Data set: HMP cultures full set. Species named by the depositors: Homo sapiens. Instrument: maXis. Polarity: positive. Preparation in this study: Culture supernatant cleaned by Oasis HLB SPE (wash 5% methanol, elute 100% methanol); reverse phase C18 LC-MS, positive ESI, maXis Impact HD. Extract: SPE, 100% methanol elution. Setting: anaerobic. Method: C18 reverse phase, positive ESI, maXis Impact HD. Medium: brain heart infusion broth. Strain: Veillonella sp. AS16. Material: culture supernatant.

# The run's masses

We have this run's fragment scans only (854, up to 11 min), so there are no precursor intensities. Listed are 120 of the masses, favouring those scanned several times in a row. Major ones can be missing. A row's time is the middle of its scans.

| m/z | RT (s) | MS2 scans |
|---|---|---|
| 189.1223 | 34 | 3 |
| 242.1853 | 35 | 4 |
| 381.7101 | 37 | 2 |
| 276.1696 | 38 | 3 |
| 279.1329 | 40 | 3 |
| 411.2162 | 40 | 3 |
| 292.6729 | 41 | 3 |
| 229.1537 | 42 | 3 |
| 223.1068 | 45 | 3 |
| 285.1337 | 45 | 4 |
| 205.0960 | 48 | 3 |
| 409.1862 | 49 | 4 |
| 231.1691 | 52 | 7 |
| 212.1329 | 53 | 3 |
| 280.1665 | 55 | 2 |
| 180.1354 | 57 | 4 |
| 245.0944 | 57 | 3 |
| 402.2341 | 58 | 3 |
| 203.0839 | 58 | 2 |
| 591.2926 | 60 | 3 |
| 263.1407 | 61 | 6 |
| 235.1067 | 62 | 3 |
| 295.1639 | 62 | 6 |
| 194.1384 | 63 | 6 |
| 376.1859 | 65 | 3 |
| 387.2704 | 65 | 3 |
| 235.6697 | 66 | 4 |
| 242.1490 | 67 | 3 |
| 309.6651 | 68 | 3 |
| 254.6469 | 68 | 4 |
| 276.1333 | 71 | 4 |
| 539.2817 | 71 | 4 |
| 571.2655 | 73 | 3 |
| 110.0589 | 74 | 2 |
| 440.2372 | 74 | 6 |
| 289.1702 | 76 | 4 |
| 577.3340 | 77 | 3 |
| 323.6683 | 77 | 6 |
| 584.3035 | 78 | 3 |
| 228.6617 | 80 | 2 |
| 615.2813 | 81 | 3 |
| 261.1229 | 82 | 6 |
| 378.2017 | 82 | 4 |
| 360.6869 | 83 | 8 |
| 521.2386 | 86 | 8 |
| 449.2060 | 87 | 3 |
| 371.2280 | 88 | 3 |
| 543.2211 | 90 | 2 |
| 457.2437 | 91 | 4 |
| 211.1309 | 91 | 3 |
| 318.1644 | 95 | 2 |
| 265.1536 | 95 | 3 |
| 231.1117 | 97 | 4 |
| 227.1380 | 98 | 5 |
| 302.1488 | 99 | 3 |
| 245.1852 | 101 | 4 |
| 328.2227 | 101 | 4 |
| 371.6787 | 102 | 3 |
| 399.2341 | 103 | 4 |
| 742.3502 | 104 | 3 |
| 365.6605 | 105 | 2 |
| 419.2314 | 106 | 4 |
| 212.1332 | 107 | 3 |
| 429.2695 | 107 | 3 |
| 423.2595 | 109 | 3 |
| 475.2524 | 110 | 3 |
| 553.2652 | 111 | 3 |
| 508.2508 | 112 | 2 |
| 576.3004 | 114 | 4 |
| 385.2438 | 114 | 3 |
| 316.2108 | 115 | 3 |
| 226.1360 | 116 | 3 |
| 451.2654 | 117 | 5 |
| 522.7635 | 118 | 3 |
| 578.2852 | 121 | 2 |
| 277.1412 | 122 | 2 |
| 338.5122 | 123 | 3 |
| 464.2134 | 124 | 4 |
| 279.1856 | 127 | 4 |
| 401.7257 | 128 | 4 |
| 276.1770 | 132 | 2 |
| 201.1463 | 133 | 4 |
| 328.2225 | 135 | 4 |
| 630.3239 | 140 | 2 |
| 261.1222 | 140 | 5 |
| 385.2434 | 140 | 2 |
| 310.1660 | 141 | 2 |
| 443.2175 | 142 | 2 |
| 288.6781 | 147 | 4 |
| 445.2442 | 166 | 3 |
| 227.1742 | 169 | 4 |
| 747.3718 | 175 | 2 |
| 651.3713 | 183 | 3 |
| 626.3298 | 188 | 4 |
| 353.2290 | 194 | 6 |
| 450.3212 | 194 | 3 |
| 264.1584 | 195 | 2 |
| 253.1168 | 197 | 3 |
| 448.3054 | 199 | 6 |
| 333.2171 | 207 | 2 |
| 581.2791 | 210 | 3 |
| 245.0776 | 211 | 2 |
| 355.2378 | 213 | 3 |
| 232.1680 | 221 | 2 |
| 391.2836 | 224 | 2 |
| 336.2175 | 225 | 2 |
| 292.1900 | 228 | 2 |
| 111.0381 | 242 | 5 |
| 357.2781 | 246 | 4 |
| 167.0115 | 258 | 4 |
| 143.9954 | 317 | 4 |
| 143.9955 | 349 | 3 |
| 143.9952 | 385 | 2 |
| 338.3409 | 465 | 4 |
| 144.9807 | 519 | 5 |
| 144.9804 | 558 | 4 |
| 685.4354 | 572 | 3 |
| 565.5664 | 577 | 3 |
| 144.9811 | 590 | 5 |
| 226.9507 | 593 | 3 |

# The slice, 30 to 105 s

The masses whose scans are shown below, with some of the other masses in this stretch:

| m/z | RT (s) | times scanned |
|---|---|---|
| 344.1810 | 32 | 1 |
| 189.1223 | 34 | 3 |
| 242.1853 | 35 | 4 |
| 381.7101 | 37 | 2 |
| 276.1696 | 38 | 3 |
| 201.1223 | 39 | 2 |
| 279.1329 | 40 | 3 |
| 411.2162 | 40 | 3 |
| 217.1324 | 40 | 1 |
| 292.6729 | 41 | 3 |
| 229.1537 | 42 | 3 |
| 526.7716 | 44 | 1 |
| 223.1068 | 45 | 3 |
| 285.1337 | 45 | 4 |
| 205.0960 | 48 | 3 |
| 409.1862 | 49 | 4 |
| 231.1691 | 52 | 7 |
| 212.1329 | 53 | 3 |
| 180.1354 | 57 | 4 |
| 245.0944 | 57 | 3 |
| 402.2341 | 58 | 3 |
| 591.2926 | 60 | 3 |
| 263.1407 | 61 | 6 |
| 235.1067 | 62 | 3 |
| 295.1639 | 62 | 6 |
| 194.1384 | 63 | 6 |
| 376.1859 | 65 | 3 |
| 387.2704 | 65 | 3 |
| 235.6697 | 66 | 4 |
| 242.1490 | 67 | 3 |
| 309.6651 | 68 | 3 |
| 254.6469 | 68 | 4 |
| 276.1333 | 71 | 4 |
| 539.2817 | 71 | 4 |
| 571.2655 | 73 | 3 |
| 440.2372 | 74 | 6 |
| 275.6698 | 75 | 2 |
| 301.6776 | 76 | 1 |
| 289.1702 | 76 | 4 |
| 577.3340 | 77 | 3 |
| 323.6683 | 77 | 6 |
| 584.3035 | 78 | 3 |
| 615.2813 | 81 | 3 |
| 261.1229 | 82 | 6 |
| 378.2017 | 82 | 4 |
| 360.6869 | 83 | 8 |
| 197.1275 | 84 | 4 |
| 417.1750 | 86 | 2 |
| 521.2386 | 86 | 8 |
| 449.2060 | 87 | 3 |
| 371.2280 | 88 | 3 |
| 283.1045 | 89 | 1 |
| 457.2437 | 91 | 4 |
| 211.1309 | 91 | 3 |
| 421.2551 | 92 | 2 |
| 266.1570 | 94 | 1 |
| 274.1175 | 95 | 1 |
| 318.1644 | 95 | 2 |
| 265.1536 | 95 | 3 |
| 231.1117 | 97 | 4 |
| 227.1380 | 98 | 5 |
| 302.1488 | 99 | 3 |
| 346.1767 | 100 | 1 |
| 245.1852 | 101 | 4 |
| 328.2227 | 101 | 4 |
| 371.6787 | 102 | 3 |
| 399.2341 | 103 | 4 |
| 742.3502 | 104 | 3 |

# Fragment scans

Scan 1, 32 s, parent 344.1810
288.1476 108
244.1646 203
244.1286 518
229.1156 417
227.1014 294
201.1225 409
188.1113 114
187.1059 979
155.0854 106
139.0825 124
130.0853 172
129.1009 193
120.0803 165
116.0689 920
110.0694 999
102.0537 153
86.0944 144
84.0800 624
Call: Likely formula C15H25N3O6 ([M+H]+, ion C15H26N3O6+). Estimated probability 0.91.
Chance of each structure for C15H25N3O6 [M+H]+: NCCCCC(NC(=O)CCC(=O)O)C(=O)N1CCCC1C(=O)O (in silico) (0.07); NCCCCC(NC(=O)C1CCCN1C(=O)CCC(=O)O)C(=O)O (in silico) (0.05); other (0.88)
Fragment ions: 84.0800: C5H10N+; 86.0944: C5H12N+; 102.0537: C4H8NO2+; 110.0694: C5H8N3+; 116.0689: C5H10NO2+; 129.1009: C6H13N2O+; 130.0853: C6H12NO2+; 187.1059: C8H15N2O3+; 201.1225: C9H17N2O3+; 227.1014: C10H15N2O4+; 229.1156: C10H17N2O4+

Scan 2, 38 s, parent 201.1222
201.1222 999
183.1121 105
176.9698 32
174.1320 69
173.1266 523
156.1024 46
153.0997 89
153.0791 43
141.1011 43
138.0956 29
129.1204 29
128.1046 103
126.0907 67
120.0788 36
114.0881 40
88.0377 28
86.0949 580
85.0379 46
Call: Likely formula C9H16N2O3 ([M+H]+, ion C9H17N2O3+). Estimated probability 0.93. Class: Carboxylic acids and derivatives.
Fragment ions: 85.0379: C3H5N2O+; 86.0949: C5H12N+; 88.0377: C3H6NO2+; 126.0907: C7H12NO+ loss of C2H5NO2; 128.1046: C7H14NO+ loss of C2H3NO2; 141.1011: C7H13N2O+ loss of C2H4O2; 153.0997: C8H13N2O+ loss of CH4O2; 173.1266: C8H17N2O2+ loss of CO; 183.1121: C9H15N2O2+ loss of H2O; 201.1222: C9H17N2O3+ (precursor)

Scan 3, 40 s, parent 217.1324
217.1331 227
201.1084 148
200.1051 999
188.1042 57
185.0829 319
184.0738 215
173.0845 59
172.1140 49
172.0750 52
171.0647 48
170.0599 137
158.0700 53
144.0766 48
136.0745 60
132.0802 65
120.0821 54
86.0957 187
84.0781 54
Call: Likely formula C13H16N2O ([M+H]+, ion C13H17N2O+). Estimated probability 0.93.
Chance of each structure for C13H16N2O [M+H]+: 1,1-dimethyl-2,3,4,9-tetrahydropyrido[3,4-b]indol-7-ol, CC1(C)NCCc2c1[nH]c1cc(O)ccc21 (0.15); 1-ethyl-2,3,4,9-tetrahydro-1H-pyrido[3,4-b]indol-6-ol, CCC1NCCc2c1[nH]c1ccc(O)cc21 (0.06); 1,1-dimethyl-2,3,4,9-tetrahydropyrido[3,4-b]indol-6-ol, CC1(C)NCCc2c1[nH]c1ccc(O)cc21 (in silico) (0.04); other (0.75)
Fragment ions: 86.0957: C5H12N+; 132.0802: C9H10N+ loss of C4H7NO; 136.0745: C8H10NO+ loss of C5H7N; 172.0750: C11H10NO+ loss of C2H7N; 185.0829: C12H11NO+•; 188.1042: C12H14NO+ loss of CH3N; 200.1051: C13H14NO+ loss of NH3; 217.1331: C13H17N2O+ (precursor)

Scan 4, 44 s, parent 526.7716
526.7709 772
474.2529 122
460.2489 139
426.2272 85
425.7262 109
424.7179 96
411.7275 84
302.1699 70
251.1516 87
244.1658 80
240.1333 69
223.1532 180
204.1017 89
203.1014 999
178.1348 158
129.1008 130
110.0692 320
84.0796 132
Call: Small ions: 84.0796 C5H10N+. Formula: undetermined. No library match.

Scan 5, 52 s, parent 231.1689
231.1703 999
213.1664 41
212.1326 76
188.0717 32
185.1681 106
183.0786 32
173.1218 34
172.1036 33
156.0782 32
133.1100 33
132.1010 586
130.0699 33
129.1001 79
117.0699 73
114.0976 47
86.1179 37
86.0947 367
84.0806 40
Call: Small ions: 86.0947 C5H12N+, 84.0806 C5H10N+. Possible markers: 86.0947 (leucine or isoleucine immonium). Formula candidates: C11H23N2O3+ 0.13. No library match.

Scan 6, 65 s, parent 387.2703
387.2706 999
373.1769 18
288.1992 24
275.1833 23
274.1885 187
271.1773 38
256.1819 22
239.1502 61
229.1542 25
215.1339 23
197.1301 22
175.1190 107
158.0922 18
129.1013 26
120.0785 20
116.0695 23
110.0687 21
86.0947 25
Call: Tentative composition C17H35N6O4+. Estimated probability 0.56.
Chance of each structure for C17H34N6O4 [M+H]+: isoleucylvalylarginine, CCC(C)C(N)C(=O)NC(C(=O)NC(CCCN=C(N)N)C(=O)O)C(C)C (0.32); VIR, CCC(C)C(NC(=O)C(N)C(C)C)C(=O)NC(CCCN=C(N)N)C(=O)O (0.09); leucylvalylarginine, CC(C)CC(N)C(=O)NC(C(=O)NC(CCCNC(=N)N)C(=O)O)C(C)C (0.04); other (0.55)
Fragment ions: 86.0947: C5H12N+; 116.0695: C5H10NO2+; 129.1013: C6H13N2O+; 229.1542: C11H21N2O3+; 239.1502: C13H21NO3+•; 274.1885: C16H24N3O+; 275.1833: C15H23N4O+; 288.1992: C12H26N5O3+ loss of C5H9NO; 387.2706: C17H35N6O4+ (precursor)

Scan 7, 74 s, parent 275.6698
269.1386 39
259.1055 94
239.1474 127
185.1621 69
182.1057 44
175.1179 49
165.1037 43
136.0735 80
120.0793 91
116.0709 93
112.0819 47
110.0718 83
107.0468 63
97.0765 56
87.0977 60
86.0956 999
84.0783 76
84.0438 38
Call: Formula: undetermined. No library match.

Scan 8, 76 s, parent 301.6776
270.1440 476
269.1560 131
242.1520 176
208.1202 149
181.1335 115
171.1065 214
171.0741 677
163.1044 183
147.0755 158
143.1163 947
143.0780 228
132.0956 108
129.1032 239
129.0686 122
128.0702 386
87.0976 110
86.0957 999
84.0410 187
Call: Small ions: 86.0957 C5H12N+. Possible markers: 86.0957 (leucine or isoleucine immonium). Formula: undetermined. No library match.

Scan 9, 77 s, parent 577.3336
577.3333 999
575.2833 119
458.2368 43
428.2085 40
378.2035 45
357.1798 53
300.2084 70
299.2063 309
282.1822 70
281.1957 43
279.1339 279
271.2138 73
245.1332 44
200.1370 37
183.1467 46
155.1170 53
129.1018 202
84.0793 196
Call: Likely formula C28H44N6O7 ([M+H]+, ion C28H45N6O7+). Estimated probability 0.77.
Fragment ions: 84.0793: C5H10N+; 129.1018: C6H13N2O+; 155.1170: C8H15N2O+; 183.1467: C10H19N2O+; 200.1370: C9H18N3O2+; 245.1332: C8H17N6O3+; 271.2138: C18H27N2+; 281.1957: C14H25N4O2+; 282.1822: C19H24NO+; 299.2063: C14H27N4O3+; 428.2085: C18H30N5O7+; 458.2368: C23H32N5O5+; 577.3333: C28H45N6O7+ (precursor)

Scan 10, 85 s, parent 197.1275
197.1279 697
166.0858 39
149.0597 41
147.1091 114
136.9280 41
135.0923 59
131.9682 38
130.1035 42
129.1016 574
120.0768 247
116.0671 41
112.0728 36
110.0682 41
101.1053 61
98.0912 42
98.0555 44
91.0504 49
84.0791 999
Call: Tentative composition C10H17N2O2+. Possibly formed in the source. Estimated probability 0.56.
Fragment ions: 84.0791: C5H10N+; 91.0504: C2H7N2O2+; 101.1053: C5H13N2+ loss of C5H4O2; 129.1016: C6H13N2O+ loss of C4H4O; 197.1279: C10H17N2O2+ (precursor)

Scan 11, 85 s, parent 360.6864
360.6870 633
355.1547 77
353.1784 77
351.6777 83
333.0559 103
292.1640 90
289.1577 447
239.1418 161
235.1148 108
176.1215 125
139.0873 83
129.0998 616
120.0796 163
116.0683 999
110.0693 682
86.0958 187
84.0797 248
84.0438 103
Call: Small ions: 86.0958 C5H12N+, 84.0797 C5H10N+, 84.0438 C4H6NO+. Possible markers: 86.0958 (leucine or isoleucine immonium), 84.0797 (lysine or pipecolate immonium). Formula: undetermined. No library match.

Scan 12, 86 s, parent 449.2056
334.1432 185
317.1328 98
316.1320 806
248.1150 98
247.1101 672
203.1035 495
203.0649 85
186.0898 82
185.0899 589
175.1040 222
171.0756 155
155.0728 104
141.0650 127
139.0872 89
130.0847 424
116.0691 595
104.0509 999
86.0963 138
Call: [M+H]+ of C18H32N4O7S; probably CSCCC(NC(=O)C(NC(=O)C(N)C(C)O)C(C)O)C(=O)N1CCCC1C(=O)O or a near isomer. Estimated probability 0.76. Class: Carboxylic acids and derivatives.
Fragment ions: 86.0963: C5H12N+; 104.0509: C4H10NS+; 116.0691: C5H10NO2+; 130.0847: C6H12NO2+; 141.0650: C6H9N2O2+; 155.0728: C11H9N+•; 171.0756: C7H11N2O3+; 185.0899: C8H13N2O3+; 186.0898: C12H12NO+; 203.0649: C7H11N2O5+; 247.1101: C10H19N2O3S+

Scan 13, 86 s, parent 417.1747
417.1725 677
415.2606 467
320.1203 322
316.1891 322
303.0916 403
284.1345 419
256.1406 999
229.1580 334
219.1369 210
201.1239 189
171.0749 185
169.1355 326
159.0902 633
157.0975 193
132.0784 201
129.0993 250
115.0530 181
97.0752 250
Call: [M+H]+ of C20H24N4O6; probably O=C(O)CC(NC(=O)C(Cc1c[nH]c2ccccc12)NC(=O)C1CCCN1)C(=O)O or a near isomer. A better scan would help confirm this. Estimated probability 0.73.
Fragment ions: 97.0752: C5H9N2+; 115.0530: C9H7+; 132.0784: C9H10N+; 159.0902: C10H11N2+; 171.0749: C7H11N2O3+; 201.1239: C12H15N3+•; 219.1369: C14H19O2+; 229.1580: C16H21O+; 256.1406: C15H18N3O+; 284.1345: C13H20N2O5+•; 320.1203: C15H18N3O5+ loss of C5H7NO; 417.1725: C20H25N4O6+ (precursor)

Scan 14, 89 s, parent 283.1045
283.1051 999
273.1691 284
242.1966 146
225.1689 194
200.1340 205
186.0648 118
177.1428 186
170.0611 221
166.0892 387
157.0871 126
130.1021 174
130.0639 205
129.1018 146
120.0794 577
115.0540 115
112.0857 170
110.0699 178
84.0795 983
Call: The ion is C14H16N2NaO3+. Another ion of the same compound would help confirm this.

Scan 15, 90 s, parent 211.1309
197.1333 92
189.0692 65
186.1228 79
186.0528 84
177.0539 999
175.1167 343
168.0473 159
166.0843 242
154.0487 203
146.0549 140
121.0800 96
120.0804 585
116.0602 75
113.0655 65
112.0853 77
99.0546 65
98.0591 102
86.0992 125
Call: Formula: undetermined. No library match.

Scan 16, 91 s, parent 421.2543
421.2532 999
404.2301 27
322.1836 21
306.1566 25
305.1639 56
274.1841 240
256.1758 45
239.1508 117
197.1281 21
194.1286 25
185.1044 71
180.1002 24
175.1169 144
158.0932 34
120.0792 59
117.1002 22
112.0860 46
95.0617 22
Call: Small ions: 117.1002 C5H13N2O+. Formula: undetermined. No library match.

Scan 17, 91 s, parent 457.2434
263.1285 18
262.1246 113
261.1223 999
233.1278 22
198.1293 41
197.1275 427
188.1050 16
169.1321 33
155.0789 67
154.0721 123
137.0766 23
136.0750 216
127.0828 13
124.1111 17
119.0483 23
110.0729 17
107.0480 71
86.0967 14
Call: Tentatively Mabetailiamide, CC(C)C1NC(=O)C2CCCN2C(=O)C(Cc2ccc(O)cc2)NC(=O)C2CCCN2C1=O or a related isomer (C24H32N4O5, [M+H]+). Estimated probability 0.59. Class: Carboxylic acids and derivatives.
Fragment ions: 107.0480: C7H7O+; 136.0750: C8H10NO+; 154.0721: C7H10N2O2+•; 155.0789: C7H11N2O2+; 197.1275: C10H17N2O2+; 261.1223: C14H17N2O3+

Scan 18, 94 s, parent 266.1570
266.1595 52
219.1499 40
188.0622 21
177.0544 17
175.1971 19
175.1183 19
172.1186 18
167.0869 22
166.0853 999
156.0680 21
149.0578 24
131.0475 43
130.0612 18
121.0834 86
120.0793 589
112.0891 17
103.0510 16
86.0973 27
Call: Tentative composition C14H21N2O3+. What was isolated is the M+1 isotope of that ion. Estimated probability 0.55.

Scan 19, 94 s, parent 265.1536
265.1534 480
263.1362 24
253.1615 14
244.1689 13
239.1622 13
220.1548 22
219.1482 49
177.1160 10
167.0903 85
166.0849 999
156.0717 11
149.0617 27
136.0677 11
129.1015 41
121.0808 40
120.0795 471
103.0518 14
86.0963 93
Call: Tentatively 2-(5-aminopentanoylamino)-3-phenylpropanoic acid, NCCCCC(=O)NC(Cc1ccccc1)C(=O)O or a related isomer (C14H20N2O3, [M+H]+). Estimated probability 0.51. Class: Carboxylic acids and derivatives.
Chance of each structure for C14H20N2O3 [M+H]+: 2-(5-aminopentanoylamino)-3-phenylpropanoic acid, NCCCCC(=O)NC(Cc1ccccc1)C(=O)O (0.24); 2-(4-aminopentanoylamino)-3-phenylpropanoic acid, CC(N)CCC(=O)NC(Cc1ccccc1)C(=O)O (0.11); 2-[(4-amino-2-methylbutanoyl)amino]-3-phenylpropanoic acid, CC(CCN)C(=O)NC(Cc1ccccc1)C(=O)O (0.04); other (0.61)
Fragment ions: 86.0963: C5H12N+; 129.1015: C6H13N2O+; 166.0849: C9H12NO2+ loss of C5H9NO; 219.1482: C13H19N2O+ loss of CH2O2; 265.1534: C14H21N2O3+ (precursor)

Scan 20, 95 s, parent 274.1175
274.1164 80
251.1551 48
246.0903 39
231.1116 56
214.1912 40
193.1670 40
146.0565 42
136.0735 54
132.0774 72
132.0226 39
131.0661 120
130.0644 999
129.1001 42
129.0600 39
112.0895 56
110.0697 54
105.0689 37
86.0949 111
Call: Likely formula C14H15N3O3 ([M+H]+, ion C14H16N3O3+). A better scan would help confirm this. Estimated probability 0.74.
Fragment ions: 110.0697: C5H8N3+; 130.0644: C9H8N+; 136.0735: C8H10NO+; 231.1116: C13H15N2O2+ loss of HNCO; 274.1164: C14H16N3O3+ (precursor)

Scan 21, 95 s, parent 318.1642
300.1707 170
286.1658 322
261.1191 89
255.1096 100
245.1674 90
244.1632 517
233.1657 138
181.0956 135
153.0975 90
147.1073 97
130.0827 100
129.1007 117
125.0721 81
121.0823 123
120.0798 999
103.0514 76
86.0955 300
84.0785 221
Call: Tentative composition C13H24N3O6+. A better scan would help confirm this. Estimated probability 0.74.
Fragment ions: 86.0955: C5H12N+; 129.1007: C6H13N2O+; 181.0956: C9H13N2O2+; 244.1632: C11H22N3O3+ loss of C2H2O3; 255.1096: C12H17NO5+•

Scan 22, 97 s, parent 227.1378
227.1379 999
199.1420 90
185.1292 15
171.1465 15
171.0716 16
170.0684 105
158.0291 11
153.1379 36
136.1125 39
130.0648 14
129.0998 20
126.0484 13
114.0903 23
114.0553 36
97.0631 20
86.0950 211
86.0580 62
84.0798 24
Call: Likely formula C11H18N2O3 ([M+H]+, ion C11H19N2O3+). Estimated probability 0.95. Class: Carboxylic acids and derivatives.
Chance of each structure for C11H18N2O3 [M+H]+: CCC(C)C1NC(=O)C2CC(O)CN2C1=O (0.08); cyclo(L-Leu-L-4-Hyp), CC(C)CC1NC(=O)C2CC(O)CN2C1=O (0.06); other (0.86)
Fragment ions: 84.0798: C5H10N+; 86.0950: C5H12N+; 97.0631: C6H9O+; 114.0903: C6H12NO+; 130.0648: C9H8N+; 153.1379: C9H17N2+ loss of C2H2O3; 170.0684: C7H10N2O3+•; 171.1465: C9H19N2O+ loss of C2O2; 199.1420: C10H19N2O2+ loss of CO; 227.1379: C11H19N2O3+ (precursor)

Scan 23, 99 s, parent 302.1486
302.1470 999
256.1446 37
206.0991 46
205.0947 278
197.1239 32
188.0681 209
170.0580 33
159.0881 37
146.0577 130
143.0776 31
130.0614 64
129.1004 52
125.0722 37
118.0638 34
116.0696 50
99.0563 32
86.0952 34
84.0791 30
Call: Tentative composition C16H20N3O3+. Estimated probability 0.64. Class: Carboxylic acids and derivatives.
Chance of each structure for C16H19N3O3 [M+H]+: prolyltryptophan, O=C(O)C(Cc1c[nH]c2ccccc12)NC(=O)C1CCCN1 (0.39); other (0.61)
Fragment ions: 84.0791: C5H10N+; 86.0952: C5H12N+; 116.0696: C5H10NO2+; 118.0638: C8H8N+; 129.1004: C6H13N2O+; 146.0577: C9H8NO+; 170.0580: C11H8NO+; 188.0681: C11H10NO2+; 205.0947: C11H13N2O2+ loss of C5H7NO; 302.1470: C16H20N3O3+ (precursor)

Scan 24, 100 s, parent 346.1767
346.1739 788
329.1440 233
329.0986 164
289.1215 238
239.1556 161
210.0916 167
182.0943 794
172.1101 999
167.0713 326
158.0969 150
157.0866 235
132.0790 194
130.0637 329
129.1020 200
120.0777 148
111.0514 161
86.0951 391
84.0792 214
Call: Tentative composition C18H24N3O4+. Estimated probability 0.57.
Fragment ions: 84.0792: C5H10N+; 86.0951: C5H12N+; 129.1020: C6H13N2O+; 130.0637: C9H8N+; 132.0790: C9H10N+; 157.0866: C11H11N+•; 167.0713: C12H9N+•; 172.1101: C12H14N+; 182.0943: C13H12N+; 346.1739: C18H24N3O4+ (precursor)

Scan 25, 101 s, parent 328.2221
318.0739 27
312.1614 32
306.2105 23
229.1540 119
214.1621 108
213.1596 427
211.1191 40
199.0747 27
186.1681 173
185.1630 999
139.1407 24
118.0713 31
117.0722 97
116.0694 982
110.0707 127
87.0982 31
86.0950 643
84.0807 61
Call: Likely formula C16H29N3O4 ([M+H]+, ion C16H30N3O4+). Estimated probability 0.95. Class: Carboxylic acids and derivatives.
Chance of each structure for C16H29N3O4 [M+H]+: Ile-Val-Pro, CCC(C)C(N)C(=O)NC(C(=O)N1CCCC1C(=O)O)C(C)C (0.10); Val-Ile-Pro, CCC(C)C(NC(=O)C(N)C(C)C)C(=O)N1CCCC1C(=O)O (0.08); Leu-Val-Pro, CC(C)CC(N)C(=O)NC(C(=O)N1CCCC1C(=O)O)C(C)C (0.06); Val-Leu-Pro, CC(C)CC(NC(=O)C(N)C(C)C)C(=O)N1CCCC1C(=O)O (0.04); other (0.72)
Fragment ions: 84.0807: C5H10N+; 86.0950: C5H12N+; 110.0707: C5H8N3+; 116.0694: C5H10NO2+; 185.1630: C10H21N2O+; 229.1540: C11H21N2O3+ loss of C5H9NO

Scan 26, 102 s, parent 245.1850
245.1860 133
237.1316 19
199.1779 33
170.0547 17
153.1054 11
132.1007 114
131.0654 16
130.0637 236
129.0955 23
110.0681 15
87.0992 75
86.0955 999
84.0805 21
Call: [M+H]+ of C12H24N2O3; probably H-Ile-Leu-OH, CCC(C)C(N)C(=O)NC(CC(C)C)C(=O)O or a near isomer. Estimated probability 0.78. Class: Carboxylic acids and derivatives.
Fragment ions: 86.0955: C5H12N+; 130.0637: C9H8N+; 132.1007: C6H14NO2+; 245.1860: C12H25N2O3+ (precursor)

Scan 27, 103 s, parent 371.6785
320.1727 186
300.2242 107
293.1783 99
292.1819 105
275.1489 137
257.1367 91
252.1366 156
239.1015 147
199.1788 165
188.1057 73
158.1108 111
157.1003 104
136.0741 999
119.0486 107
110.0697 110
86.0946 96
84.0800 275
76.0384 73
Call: Small ions: 157.1003 C12H13+, 86.0946 C5H12N+, 84.0800 C5H10N+, 76.0384 C2H6NO2+. Possible markers: 84.0800 (lysine or pipecolate immonium). Formula: undetermined. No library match.

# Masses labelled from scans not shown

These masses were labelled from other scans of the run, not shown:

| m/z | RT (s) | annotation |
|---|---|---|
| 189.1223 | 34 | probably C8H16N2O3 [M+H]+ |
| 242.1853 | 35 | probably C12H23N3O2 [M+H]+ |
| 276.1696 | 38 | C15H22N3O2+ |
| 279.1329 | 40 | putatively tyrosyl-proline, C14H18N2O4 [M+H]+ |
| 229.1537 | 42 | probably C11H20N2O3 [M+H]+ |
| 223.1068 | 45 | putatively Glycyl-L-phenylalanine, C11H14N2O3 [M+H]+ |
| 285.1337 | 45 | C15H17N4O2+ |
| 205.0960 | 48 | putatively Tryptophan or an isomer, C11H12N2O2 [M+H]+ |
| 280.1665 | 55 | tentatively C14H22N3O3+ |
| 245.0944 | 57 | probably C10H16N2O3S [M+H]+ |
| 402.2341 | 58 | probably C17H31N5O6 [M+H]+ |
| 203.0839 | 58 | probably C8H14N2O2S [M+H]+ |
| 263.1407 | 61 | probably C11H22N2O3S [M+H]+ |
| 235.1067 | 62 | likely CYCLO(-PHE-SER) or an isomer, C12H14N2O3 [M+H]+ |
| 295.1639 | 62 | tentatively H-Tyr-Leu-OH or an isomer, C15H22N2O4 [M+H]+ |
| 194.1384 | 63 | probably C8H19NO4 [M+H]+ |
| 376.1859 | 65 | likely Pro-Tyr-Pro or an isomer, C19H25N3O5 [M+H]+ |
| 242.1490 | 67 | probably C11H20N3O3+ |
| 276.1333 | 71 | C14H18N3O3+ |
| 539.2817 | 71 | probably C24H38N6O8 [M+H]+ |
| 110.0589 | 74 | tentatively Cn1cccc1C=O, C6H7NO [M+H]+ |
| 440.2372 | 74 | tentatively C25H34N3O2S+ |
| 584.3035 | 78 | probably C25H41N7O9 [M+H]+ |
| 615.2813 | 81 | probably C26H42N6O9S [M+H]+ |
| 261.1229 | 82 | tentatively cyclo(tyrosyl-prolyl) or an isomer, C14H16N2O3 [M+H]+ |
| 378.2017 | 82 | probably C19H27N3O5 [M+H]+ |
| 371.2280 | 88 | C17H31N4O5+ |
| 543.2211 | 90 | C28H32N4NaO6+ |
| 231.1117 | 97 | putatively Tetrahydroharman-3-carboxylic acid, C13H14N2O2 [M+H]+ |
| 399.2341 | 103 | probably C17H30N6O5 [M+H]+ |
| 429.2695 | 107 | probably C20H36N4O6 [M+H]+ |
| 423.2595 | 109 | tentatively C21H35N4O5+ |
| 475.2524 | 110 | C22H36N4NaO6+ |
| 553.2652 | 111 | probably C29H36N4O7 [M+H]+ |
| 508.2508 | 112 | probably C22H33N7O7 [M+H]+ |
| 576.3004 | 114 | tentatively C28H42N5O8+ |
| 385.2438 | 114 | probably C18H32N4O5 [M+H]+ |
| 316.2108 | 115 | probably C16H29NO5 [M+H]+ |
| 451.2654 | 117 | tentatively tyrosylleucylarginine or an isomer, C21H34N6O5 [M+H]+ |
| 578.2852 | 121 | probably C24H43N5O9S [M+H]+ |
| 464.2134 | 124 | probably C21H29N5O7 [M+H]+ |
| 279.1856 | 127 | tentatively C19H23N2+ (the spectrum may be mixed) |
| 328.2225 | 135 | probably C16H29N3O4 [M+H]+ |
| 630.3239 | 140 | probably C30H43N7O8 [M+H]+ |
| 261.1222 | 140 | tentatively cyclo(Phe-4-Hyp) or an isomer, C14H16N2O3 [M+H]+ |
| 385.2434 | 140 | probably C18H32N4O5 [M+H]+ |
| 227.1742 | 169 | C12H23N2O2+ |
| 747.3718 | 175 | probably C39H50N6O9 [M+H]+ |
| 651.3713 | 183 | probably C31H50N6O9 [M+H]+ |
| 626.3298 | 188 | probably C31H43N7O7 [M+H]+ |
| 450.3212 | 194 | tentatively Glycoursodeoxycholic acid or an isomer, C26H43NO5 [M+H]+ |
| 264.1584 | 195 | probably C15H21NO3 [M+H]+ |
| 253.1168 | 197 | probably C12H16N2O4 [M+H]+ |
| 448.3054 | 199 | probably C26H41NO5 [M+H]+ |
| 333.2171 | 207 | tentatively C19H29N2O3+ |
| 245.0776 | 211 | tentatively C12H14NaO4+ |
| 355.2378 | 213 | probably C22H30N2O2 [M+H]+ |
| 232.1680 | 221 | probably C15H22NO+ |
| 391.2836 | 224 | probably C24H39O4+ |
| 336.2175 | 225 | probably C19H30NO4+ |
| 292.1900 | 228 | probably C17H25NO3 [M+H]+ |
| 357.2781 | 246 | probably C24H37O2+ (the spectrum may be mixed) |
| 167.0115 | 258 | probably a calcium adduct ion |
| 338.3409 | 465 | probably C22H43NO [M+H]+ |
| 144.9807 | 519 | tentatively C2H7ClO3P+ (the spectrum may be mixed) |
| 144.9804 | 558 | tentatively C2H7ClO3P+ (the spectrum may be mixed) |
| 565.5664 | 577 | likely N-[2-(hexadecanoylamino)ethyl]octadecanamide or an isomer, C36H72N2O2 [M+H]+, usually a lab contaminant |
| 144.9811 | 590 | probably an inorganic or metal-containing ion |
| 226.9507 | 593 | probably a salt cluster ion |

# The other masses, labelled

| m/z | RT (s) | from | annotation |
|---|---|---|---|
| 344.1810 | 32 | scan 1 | probably C15H25N3O6 [M+H]+ |
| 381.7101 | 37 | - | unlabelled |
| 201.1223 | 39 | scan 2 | probably C9H16N2O3 [M+H]+ |
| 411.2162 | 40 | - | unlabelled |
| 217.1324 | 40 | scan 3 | probably C13H16N2O [M+H]+ |
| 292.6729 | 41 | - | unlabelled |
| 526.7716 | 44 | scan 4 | unlabelled |
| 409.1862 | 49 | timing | probably [2M+H]+ of the molecule that gives 205.0960 (putatively Tryptophan or an isomer) |
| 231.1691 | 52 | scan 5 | unlabelled |
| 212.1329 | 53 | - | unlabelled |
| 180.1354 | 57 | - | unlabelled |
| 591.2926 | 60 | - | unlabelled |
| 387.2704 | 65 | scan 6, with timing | tentatively C17H35N6O4+, though it may just be [2M+H]+ of the molecule that gives 194.1384 (C8H19NO4) |
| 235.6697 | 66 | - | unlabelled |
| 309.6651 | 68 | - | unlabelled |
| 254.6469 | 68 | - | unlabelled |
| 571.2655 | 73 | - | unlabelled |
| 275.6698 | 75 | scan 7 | unlabelled |
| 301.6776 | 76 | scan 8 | unlabelled |
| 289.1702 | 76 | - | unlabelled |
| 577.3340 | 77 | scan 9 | probably C28H44N6O7 [M+H]+ |
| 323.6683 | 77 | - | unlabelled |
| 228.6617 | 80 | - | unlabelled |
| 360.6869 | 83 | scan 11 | unlabelled |
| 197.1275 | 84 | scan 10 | tentatively C10H17N2O2+ |
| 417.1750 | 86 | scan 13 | likely O=C(O)CC(NC(=O)C(Cc1c[nH]c2ccccc12)NC(=O)C1CCCN1)C(=O)O or an isomer, C20H24N4O6 [M+H]+ |
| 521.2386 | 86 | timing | probably [2M+H]+ of the molecule that gives 261.1229 (tentatively cyclo(tyrosyl-prolyl) or an isomer) |
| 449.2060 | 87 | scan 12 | likely CSCCC(NC(=O)C(NC(=O)C(N)C(C)O)C(C)O)C(=O)N1CCCC1C(=O)O or an isomer, C18H32N4O7S [M+H]+ |
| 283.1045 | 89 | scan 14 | probably C14H16N2NaO3+ |
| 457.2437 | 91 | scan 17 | tentatively Mabetailiamide or an isomer, C24H32N4O5 [M+H]+ |
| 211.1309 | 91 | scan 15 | unlabelled |
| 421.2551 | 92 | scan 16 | unlabelled |
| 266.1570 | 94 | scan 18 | perhaps an isotope peak of C14H21N2O3+ |
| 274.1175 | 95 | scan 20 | probably C14H15N3O3 [M+H]+ |
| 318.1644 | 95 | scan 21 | tentatively C13H24N3O6+ |
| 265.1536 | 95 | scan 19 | tentatively 2-(5-aminopentanoylamino)-3-phenylpropanoic acid or an isomer, C14H20N2O3 [M+H]+ |
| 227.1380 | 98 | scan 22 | probably C11H18N2O3 [M+H]+ |
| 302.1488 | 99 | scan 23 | tentatively C16H20N3O3+ |
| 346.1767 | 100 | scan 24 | tentatively C18H24N3O4+ |
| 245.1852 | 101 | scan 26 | likely H-Ile-Leu-OH or an isomer, C12H24N2O3 [M+H]+ |
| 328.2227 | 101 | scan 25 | probably C16H29N3O4 [M+H]+ |
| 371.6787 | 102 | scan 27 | unlabelled |
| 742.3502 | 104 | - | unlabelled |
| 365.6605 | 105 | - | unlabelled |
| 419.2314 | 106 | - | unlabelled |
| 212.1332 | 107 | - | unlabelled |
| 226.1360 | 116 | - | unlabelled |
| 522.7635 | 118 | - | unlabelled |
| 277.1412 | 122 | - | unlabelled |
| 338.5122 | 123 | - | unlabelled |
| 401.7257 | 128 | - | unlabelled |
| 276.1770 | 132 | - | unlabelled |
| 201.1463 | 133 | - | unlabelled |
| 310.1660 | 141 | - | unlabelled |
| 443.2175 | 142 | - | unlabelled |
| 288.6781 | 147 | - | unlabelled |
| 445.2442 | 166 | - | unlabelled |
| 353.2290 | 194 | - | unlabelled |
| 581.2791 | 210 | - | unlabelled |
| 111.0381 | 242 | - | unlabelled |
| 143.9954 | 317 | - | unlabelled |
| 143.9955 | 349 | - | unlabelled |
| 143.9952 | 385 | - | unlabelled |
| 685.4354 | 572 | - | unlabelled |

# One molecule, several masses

- At 48 s, 2 masses probably come from one molecule, putatively Tryptophan or an isomer (C11H12N2O2): 205.0960 [M+H]+ and 409.1862 [2M+H]+.
- At 82 s, 2 masses probably come from one molecule, tentatively cyclo(tyrosyl-prolyl) or an isomer (C14H16N2O3): 261.1229 [M+H]+ and 521.2386 [2M+H]+.